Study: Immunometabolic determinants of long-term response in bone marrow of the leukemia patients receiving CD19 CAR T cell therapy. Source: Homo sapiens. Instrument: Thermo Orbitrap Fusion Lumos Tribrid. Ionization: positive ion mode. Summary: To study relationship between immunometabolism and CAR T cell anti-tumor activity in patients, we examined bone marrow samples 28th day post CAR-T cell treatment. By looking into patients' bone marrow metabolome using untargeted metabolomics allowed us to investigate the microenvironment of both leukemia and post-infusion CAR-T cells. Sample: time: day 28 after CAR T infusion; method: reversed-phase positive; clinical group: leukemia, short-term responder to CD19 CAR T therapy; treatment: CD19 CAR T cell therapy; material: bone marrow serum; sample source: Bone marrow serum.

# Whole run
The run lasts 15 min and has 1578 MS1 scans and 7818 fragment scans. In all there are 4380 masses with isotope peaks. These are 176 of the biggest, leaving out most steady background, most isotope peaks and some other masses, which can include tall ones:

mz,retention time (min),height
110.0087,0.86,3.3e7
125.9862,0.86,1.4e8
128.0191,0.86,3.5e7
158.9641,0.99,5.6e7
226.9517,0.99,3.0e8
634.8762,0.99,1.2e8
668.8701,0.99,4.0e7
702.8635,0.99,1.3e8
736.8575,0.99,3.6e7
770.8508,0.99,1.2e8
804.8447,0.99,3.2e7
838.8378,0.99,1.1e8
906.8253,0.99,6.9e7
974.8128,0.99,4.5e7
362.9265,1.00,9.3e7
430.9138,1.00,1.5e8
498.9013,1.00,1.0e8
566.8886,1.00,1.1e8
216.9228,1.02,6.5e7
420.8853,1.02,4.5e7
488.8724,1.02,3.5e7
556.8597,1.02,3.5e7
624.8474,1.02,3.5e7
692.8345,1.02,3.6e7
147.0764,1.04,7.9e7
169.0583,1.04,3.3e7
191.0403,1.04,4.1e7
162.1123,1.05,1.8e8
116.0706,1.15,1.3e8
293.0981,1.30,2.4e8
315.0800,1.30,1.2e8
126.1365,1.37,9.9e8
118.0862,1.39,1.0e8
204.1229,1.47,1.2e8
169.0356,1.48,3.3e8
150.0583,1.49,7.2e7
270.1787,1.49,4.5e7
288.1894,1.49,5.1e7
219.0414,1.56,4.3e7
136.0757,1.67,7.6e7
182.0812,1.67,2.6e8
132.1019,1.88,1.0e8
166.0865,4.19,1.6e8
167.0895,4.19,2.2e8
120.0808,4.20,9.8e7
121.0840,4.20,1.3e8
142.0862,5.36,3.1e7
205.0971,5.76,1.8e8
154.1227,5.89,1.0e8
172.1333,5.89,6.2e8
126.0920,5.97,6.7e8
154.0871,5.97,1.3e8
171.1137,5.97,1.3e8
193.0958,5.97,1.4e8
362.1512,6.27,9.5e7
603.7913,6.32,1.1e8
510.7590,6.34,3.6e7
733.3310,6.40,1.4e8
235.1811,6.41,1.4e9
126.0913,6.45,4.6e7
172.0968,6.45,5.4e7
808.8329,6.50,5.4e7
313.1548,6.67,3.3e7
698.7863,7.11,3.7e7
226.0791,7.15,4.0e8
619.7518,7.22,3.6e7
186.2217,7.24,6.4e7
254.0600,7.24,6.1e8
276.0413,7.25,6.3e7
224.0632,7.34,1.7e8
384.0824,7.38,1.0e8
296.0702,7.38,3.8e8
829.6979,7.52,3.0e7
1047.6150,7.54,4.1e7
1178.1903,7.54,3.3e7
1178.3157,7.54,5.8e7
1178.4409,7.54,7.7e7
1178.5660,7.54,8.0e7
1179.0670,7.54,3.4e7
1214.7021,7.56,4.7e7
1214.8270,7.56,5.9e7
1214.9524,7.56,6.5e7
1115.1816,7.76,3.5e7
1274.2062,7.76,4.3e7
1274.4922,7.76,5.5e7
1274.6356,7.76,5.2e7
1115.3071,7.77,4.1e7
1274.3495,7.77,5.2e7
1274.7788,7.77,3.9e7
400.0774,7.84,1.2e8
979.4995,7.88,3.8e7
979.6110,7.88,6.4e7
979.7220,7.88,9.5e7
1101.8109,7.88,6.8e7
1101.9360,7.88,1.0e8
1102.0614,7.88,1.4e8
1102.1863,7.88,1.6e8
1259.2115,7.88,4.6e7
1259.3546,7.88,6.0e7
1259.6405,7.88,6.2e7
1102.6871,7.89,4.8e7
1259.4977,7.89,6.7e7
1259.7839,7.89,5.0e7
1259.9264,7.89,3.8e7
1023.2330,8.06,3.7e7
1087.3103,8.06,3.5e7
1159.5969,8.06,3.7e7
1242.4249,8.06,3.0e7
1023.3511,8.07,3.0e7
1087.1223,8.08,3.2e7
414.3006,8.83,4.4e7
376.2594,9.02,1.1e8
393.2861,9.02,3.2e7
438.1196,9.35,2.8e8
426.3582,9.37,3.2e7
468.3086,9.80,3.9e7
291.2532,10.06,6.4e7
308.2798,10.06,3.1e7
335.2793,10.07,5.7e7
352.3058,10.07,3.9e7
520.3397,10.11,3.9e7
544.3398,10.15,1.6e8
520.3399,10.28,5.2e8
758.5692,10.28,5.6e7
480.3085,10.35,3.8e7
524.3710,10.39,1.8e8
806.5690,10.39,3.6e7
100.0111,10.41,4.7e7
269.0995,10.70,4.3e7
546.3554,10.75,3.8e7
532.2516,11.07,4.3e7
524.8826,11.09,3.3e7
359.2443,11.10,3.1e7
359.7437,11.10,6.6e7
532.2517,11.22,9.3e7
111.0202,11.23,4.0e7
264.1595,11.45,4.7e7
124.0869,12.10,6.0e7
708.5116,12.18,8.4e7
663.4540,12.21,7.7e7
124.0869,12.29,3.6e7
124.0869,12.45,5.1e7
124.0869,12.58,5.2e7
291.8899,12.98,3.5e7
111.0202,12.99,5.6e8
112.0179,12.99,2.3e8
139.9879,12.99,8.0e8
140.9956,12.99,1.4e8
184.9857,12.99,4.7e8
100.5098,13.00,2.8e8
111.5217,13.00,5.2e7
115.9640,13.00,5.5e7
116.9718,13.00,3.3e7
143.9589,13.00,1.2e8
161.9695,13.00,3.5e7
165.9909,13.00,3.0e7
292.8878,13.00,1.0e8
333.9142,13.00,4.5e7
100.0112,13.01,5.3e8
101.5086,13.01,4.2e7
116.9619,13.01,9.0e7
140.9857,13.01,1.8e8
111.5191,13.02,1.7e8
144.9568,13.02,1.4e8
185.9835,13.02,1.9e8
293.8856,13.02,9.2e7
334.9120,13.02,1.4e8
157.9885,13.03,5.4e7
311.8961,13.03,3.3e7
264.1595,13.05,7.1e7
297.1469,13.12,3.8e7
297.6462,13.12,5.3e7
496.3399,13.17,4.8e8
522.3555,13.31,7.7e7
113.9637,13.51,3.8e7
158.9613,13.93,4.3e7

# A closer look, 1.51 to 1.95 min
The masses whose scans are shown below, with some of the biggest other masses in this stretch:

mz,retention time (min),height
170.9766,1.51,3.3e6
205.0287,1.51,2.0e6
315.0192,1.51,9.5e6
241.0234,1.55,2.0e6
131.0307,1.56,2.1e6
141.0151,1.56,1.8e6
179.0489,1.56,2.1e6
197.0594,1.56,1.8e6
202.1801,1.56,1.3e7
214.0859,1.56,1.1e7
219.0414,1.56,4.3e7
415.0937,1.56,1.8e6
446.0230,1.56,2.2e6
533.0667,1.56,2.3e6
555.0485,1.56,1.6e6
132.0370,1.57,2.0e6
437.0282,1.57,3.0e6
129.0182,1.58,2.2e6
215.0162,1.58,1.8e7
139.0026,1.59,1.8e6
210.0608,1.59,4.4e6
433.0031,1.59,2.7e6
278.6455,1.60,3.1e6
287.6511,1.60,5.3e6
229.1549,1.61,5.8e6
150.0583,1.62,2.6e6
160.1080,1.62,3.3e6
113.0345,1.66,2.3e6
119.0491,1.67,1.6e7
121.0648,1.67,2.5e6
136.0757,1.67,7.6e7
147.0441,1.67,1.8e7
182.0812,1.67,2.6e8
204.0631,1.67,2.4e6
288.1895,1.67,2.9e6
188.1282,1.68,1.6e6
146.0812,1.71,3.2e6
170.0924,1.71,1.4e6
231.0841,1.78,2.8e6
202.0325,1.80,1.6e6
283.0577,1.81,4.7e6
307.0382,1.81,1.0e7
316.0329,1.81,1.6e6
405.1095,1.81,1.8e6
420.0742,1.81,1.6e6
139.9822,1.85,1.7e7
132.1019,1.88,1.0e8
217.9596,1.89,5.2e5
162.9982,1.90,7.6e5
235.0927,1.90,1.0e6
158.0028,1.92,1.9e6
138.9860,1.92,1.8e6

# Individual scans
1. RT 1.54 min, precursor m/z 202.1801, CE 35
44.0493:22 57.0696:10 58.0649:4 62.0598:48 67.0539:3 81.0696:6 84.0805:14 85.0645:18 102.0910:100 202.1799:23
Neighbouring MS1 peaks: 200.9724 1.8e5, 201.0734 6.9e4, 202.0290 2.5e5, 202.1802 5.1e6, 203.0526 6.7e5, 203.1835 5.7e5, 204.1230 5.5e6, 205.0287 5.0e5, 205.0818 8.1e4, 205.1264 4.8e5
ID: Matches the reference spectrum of 4-Hydroxy-1-(2-hydroxyethyl)-2,2,6,6-tetramethylpiperidine. Formula C11H23NO2, ion [M+H]+, structure CC1(C)CC(O)CC(C)(C)N1CCO.
Peak formulas, by exact mass: 202.1799 C11H24NO2+ (precursor) | 102.0910 C5H12NO+ | 85.0645 C5H9O+ | 84.0805 C5H10N+ tetrahydropyridinium (piperidine type) | 81.0696 C6H9+ | 67.0539 C5H7+ | 62.0598 C2H8NO+ | 58.0649 C3H8N+ | 57.0696 C4H9+ | 44.0493 C2H6N+

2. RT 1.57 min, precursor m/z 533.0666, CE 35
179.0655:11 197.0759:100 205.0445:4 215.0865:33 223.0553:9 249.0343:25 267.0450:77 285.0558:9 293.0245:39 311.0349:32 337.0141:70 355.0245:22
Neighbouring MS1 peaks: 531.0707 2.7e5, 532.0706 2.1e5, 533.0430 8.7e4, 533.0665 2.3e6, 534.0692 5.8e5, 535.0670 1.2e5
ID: Formula candidates: C22H17N2O14+ 0.09.

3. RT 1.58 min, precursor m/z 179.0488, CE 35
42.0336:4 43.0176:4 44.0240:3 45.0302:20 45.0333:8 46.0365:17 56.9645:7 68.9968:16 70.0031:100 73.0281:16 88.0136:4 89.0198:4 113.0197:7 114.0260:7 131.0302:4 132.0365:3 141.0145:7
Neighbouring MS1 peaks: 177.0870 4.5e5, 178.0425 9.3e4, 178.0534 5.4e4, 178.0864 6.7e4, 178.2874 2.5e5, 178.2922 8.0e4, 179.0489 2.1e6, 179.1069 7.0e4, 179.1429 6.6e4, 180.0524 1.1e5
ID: Not annotated.

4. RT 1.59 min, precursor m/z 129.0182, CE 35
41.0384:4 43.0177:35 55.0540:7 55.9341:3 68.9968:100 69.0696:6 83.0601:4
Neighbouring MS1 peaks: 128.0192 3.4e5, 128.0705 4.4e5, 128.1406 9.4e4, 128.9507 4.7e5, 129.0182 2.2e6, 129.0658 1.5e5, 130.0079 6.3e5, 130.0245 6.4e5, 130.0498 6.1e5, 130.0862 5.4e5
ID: Mass differences fit C2H4O2 to 68.9968, C3H2O3 to 43.0177.

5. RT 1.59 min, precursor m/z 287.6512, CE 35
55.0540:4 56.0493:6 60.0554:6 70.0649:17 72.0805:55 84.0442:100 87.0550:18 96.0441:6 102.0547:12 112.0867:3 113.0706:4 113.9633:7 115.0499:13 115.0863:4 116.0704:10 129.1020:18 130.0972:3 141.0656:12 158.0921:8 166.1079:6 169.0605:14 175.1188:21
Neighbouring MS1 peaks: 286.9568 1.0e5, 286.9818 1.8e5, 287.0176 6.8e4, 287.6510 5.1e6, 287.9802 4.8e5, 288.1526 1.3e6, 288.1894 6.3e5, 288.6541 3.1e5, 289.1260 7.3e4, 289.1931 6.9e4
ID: No annotation.

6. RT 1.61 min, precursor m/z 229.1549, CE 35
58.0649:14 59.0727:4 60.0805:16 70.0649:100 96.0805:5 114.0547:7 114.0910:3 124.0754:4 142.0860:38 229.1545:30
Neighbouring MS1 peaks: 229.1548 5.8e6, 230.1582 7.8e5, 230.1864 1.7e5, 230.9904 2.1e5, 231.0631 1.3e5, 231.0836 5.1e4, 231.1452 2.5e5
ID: Composition C11H21N2O3+; not identified further. Estimated probability 0.99. Class: Carboxylic acids and derivatives.
Peak formulas, by exact mass: 229.1545 C11H21N2O3+ (precursor) | 142.0860 C7H12NO2+ | 124.0754 C7H10NO+ | 114.0547 C5H8NO2+ | 96.0805 C6H10N+ | 70.0649 C4H8N+ | 60.0805 C3H10N+ | 58.0649 C3H8N+

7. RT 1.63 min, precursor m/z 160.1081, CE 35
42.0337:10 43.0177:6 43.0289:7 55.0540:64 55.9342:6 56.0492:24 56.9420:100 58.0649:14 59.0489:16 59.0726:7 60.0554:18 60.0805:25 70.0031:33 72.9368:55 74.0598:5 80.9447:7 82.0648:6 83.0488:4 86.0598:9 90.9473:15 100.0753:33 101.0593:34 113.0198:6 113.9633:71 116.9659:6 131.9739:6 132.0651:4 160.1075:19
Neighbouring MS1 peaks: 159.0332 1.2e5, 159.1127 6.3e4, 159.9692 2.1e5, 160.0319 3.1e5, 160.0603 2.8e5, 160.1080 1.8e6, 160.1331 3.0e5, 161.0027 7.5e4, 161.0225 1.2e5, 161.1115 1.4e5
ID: Ion formula probably C6H14N3O2+. The call may need more than this one scan. Estimated probability 0.84.
Structure candidates for C6H13N3O2 [M+H]+, most likely first: delta-guanidinovaleric acid, N=C(N)NCCCCC(=O)O: 0.27 | none of these: 0.73
Peak formulas, by exact mass: 160.1075 C6H14N3O2+ (precursor) | 101.0593 C5H9O2+ | 100.0753 C5H10NO+ | 86.0598 C4H8NO+ | 82.0648 C5H8N+ | 74.0598 C3H8NO+ | 60.0805 C3H10N+ | 59.0489 C3H7O+ | 58.0649 C3H8N+ | 56.0492 C3H6N+ | 55.0540 C4H7+ | 43.0177 C2H3O+ | 42.0337 C2H4N+

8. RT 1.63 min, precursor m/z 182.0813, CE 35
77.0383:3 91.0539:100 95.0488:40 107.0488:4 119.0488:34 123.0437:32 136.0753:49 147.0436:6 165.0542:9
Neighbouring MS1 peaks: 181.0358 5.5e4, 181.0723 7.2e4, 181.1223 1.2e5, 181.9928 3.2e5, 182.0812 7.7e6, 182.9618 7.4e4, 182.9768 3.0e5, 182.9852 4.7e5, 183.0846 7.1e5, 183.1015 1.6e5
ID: [M+H]+, C9H11NO3, NC(Cc1ccc(O)cc1)C(=O)O, Tyrosine [level 2].
Peak formulas, by exact mass: 165.0542 C9H9O3+ | 147.0436 C9H7O2+ | 136.0753 C8H10NO+ tyrosine immonium | 123.0437 C7H7O2+ | 119.0488 C8H7O+ | 107.0488 C7H7O+ hydroxybenzyl | 95.0488 C6H7O+ (*c1ccc(O)cc1) | 91.0539 C7H7+ benzyl/tropylium | 77.0383 C6H5+ phenyl

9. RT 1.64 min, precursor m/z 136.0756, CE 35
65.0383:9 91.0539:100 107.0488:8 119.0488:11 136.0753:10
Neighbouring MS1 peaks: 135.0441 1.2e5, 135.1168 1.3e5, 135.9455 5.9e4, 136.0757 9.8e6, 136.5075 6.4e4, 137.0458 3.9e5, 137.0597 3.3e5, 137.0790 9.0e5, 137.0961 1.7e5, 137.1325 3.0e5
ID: Appears at about the same time as scan 8, whose fragments include this mass, so it may be a piece formed before the scan. From this scan alone: Composition C8H10NO+; not identified further. Estimated probability 1.00. Class: Phenols. Possibly formed in the source.
Peak formulas, by exact mass: 136.0753 C8H10NO+ (precursor) | 119.0488 C8H7O+ | 107.0488 C7H7O+ | 91.0539 C7H7+ | 65.0383 C5H5+

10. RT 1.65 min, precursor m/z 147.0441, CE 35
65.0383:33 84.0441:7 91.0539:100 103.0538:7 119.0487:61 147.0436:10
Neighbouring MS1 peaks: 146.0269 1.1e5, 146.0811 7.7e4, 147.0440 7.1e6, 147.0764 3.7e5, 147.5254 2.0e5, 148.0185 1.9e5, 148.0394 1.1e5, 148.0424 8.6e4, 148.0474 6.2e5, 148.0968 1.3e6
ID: Composition C9H7O2+; not identified further. Possibly formed in the source. Estimated probability 1.00.
Peak formulas, by exact mass: 147.0436 C9H7O2+ (precursor) | 119.0487 C8H7O+ | 103.0538 C8H7+ | 91.0539 C7H7+ | 65.0383 C5H5+

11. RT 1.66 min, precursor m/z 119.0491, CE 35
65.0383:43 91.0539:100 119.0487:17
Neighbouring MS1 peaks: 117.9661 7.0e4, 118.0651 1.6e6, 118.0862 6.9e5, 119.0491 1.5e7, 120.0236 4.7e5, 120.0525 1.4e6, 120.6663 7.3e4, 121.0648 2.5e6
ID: Appears at about the same time as scan 8, whose fragments include this mass, so it may be a piece formed before the scan. Without that clue: Composition C8H7O+; not identified further. Estimated probability 1.00.
Peak formulas, by exact mass: 119.0487 C8H7O+ (precursor) | 91.0539 C7H7+ | 65.0383 C5H5+

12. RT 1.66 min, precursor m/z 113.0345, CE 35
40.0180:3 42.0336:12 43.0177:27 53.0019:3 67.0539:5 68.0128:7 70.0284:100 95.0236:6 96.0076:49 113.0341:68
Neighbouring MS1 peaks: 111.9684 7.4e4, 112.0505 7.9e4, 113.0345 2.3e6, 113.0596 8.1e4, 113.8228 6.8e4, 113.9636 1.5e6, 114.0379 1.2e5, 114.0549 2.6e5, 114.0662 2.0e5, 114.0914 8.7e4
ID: [M+H]+, C4H4N2O2, O=c1cc[nH]c(=O)[nH]1, Uracil [level 2].
Peak formulas, by exact mass: 113.0341 C4H5N2O2+ (precursor) | 96.0076 C4H2NO2+ | 95.0236 C4H3N2O+ | 70.0284 C3H4NO+ | 68.0128 C3H2NO+ | 53.0019 C3HO+ | 43.0177 C2H3O+ | 42.0336 C2H4N+ | 40.0180 C2H2N+

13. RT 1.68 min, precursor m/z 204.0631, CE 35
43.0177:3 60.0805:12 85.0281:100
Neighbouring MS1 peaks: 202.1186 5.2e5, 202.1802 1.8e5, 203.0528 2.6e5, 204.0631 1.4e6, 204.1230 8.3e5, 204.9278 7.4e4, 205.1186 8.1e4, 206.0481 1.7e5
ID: Comes out with scan 8, and the two masses fit one molecule, C9H11NO3, as [M+H]+ there and [M+Na]+ here. That would make the ion C9H11NNaO3+.
Peak formulas, by exact mass: 85.0281 C4H5O2+

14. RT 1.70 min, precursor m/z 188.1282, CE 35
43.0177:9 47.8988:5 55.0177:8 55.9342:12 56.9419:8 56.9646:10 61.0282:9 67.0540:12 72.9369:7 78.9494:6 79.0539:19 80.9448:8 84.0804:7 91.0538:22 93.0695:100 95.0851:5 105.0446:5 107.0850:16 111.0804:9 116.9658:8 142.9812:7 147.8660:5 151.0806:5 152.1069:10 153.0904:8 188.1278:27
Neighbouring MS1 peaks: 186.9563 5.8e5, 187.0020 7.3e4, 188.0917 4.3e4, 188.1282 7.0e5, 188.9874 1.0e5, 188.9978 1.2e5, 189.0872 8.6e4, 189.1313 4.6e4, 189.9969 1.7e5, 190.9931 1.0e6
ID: Composition C9H18NO3+; not identified further. Estimated probability 0.98.
Peak formulas, by exact mass: 188.1278 C9H18NO3+ (precursor) | 153.0904 C9H13O2+ | 152.1069 C9H14NO+ | 111.0804 C7H11O+ | 107.0850 C8H11+ | 95.0851 C7H11+ | 93.0695 C7H9+ | 91.0538 C7H7+ | 84.0804 C5H10N+ | 79.0539 C6H7+ | 67.0540 C5H7+ | 61.0282 C2H5O2+ | 55.0177 C3H3O+ | 43.0177 C2H3O+

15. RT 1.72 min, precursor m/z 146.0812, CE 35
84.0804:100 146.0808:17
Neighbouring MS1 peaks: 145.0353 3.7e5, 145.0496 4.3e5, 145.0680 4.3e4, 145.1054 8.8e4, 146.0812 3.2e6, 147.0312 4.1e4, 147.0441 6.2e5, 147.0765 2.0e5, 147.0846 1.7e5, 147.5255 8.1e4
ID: C6H12NO3+; most likely C6H11NO3 as [M+H]+. No structure assigned. Estimated probability 0.80.
Peak formulas, by exact mass: 146.0808 C6H12NO3+ (precursor) | 84.0804 C5H10N+

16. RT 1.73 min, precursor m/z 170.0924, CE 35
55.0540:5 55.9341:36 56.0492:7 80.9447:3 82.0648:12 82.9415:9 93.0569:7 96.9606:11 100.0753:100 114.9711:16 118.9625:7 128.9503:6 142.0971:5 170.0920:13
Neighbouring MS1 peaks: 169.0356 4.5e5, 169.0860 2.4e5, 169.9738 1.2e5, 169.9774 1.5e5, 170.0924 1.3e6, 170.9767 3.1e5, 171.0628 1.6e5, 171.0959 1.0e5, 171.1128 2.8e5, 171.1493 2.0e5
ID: C7H12N3O2+; most likely C7H11N3O2 as [M+H]+. No structure assigned. Estimated probability 0.71.
Peak formulas, by exact mass: 170.0920 C7H12N3O2+ (precursor) | 142.0971 C6H12N3O+ | 100.0753 C5H10NO+ | 82.0648 C5H8N+ | 56.0492 C3H6N+ | 55.0540 C4H7+

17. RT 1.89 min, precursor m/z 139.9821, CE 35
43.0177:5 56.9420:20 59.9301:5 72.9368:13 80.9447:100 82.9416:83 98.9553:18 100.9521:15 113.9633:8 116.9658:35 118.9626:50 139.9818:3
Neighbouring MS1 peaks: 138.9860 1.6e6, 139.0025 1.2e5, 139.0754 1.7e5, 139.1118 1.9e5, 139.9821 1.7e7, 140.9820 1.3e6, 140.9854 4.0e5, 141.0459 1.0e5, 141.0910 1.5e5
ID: Likely inorganic or metal-containing ion. Estimated probability 0.80.

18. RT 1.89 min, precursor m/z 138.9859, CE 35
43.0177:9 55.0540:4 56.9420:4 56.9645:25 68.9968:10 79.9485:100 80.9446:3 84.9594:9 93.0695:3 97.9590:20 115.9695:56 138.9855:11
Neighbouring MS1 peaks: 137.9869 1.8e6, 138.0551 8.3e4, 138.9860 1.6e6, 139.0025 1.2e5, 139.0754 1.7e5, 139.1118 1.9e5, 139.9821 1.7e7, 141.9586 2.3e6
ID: Likely inorganic or metal-containing ion. Estimated probability 0.80.

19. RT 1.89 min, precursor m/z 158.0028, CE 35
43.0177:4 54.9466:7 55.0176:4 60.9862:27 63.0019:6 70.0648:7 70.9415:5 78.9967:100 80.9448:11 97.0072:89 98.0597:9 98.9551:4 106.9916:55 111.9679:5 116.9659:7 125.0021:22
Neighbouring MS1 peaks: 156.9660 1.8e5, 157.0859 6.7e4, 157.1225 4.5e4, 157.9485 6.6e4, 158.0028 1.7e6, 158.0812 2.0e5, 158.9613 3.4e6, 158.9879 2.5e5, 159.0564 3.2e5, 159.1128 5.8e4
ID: No confident match or formula.

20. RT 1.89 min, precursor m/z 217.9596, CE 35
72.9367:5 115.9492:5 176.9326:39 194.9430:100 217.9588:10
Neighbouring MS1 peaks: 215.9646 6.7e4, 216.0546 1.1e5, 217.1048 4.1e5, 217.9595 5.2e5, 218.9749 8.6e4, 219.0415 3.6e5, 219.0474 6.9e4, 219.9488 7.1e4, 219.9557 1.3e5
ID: Likely inorganic or metal-containing ion. Estimated probability 0.65.

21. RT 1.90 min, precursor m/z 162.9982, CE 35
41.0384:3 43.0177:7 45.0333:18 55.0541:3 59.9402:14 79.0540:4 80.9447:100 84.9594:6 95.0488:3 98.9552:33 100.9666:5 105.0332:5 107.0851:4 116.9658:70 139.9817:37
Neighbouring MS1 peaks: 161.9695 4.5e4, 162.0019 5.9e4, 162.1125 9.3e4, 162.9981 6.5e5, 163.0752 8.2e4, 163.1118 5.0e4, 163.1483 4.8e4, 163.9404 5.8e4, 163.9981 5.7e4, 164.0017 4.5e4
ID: Likely inorganic or metal-containing ion. Estimated probability 0.80.

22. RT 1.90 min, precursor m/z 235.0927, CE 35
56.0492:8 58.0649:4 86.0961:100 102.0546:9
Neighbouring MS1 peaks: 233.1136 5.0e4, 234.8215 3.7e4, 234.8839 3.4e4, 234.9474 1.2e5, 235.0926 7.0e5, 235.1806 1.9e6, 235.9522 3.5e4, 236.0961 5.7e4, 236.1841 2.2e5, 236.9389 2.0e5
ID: Tentatively Ethylenediaminetriacetic acid, O=C(O)CNCCN(CC(=O)O)CC(=O)O (C8H14N2O6, [M+H]+). Estimated probability 0.62. Class: Carboxylic acids and derivatives. A better scan would help confirm this. The spectrum may be mixed.
Structure candidates for C8H14N2O6 [M+H]+, most likely first: Ethylenediaminetriacetic acid, O=C(O)CNCCN(CC(=O)O)CC(=O)O: 0.62 | none of these: 0.38
Peak formulas, by exact mass: 102.0546 C4H8NO2+ | 86.0961 C5H12N+ | 56.0492 C3H6N+

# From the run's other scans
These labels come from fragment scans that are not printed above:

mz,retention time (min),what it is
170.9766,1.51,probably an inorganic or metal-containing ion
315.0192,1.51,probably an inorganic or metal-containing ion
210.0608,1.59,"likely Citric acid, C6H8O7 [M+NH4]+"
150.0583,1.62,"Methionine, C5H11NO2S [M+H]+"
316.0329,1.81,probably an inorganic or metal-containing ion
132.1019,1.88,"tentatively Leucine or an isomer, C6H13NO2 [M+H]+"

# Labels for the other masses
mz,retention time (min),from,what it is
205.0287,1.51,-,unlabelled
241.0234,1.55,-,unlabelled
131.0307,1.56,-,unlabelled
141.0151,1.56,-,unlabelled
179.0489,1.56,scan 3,unlabelled
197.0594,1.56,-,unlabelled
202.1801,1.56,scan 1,"putatively 4-Hydroxy-1-(2-hydroxyethyl)-2,2,6,6-tetramethylpiperidine, C11H23NO2 [M+H]+, usually a lab contaminant"
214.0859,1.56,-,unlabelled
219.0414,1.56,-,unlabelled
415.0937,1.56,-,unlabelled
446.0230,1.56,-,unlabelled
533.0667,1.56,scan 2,unlabelled
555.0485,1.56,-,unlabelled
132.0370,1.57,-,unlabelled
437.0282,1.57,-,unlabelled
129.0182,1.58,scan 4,unlabelled
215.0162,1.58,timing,probably [M+Na]+ of the molecule that gives 210.0608 (likely Citric acid)
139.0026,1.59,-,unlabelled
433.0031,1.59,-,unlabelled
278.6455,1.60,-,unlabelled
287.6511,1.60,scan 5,unlabelled
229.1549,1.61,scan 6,C11H21N2O3+
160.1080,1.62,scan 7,tentatively C6H14N3O2+
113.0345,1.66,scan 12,"putatively Uracil, C4H4N2O2 [M+H]+"
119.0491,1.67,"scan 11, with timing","C8H7O+, probably an in-source fragment of the molecule that gives 182.0812 (putatively Tyrosine)"
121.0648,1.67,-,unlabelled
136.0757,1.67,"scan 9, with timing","C8H10NO+, probably an in-source fragment of the molecule that gives 182.0812 (putatively Tyrosine)"
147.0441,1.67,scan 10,C9H7O2+
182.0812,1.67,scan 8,"putatively Tyrosine, C9H11NO3 [M+H]+"
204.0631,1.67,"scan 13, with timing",probably [M+Na]+ of the molecule that gives 182.0812 (putatively Tyrosine)
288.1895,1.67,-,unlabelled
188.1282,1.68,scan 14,C9H18NO3+
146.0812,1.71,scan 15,probably C6H11NO3 [M+H]+
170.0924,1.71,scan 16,probably C7H11N3O2 [M+H]+
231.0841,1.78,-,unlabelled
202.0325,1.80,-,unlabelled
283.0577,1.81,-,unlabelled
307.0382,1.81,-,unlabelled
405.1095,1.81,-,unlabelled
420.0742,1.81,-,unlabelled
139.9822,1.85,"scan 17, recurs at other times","probably an inorganic or metal-containing ion (perhaps background, or a peak's tail)"
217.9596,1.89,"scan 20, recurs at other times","probably an inorganic or metal-containing ion (perhaps background, or a peak's tail)"
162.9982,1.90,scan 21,probably an inorganic or metal-containing ion
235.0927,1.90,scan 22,"tentatively Ethylenediaminetriacetic acid, C8H14N2O6 [M+H]+ (the spectrum may be mixed)"
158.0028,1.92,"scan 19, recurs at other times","unlabelled (perhaps background, or a peak's tail)"
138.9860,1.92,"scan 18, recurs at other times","probably an inorganic or metal-containing ion (perhaps background, or a peak's tail)"

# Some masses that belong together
- At 1.59 min, 2 masses probably come from one molecule, likely Citric acid (C6H8O7): 210.0608 [M+NH4]+ and 215.0162 [M+Na]+.
- At 1.67 min, 4 masses probably come from one molecule, putatively Tyrosine (C9H11NO3): 182.0812 [M+H]+, 204.0631 [M+Na]+, 119.0491 fragment and 136.0757 fragment.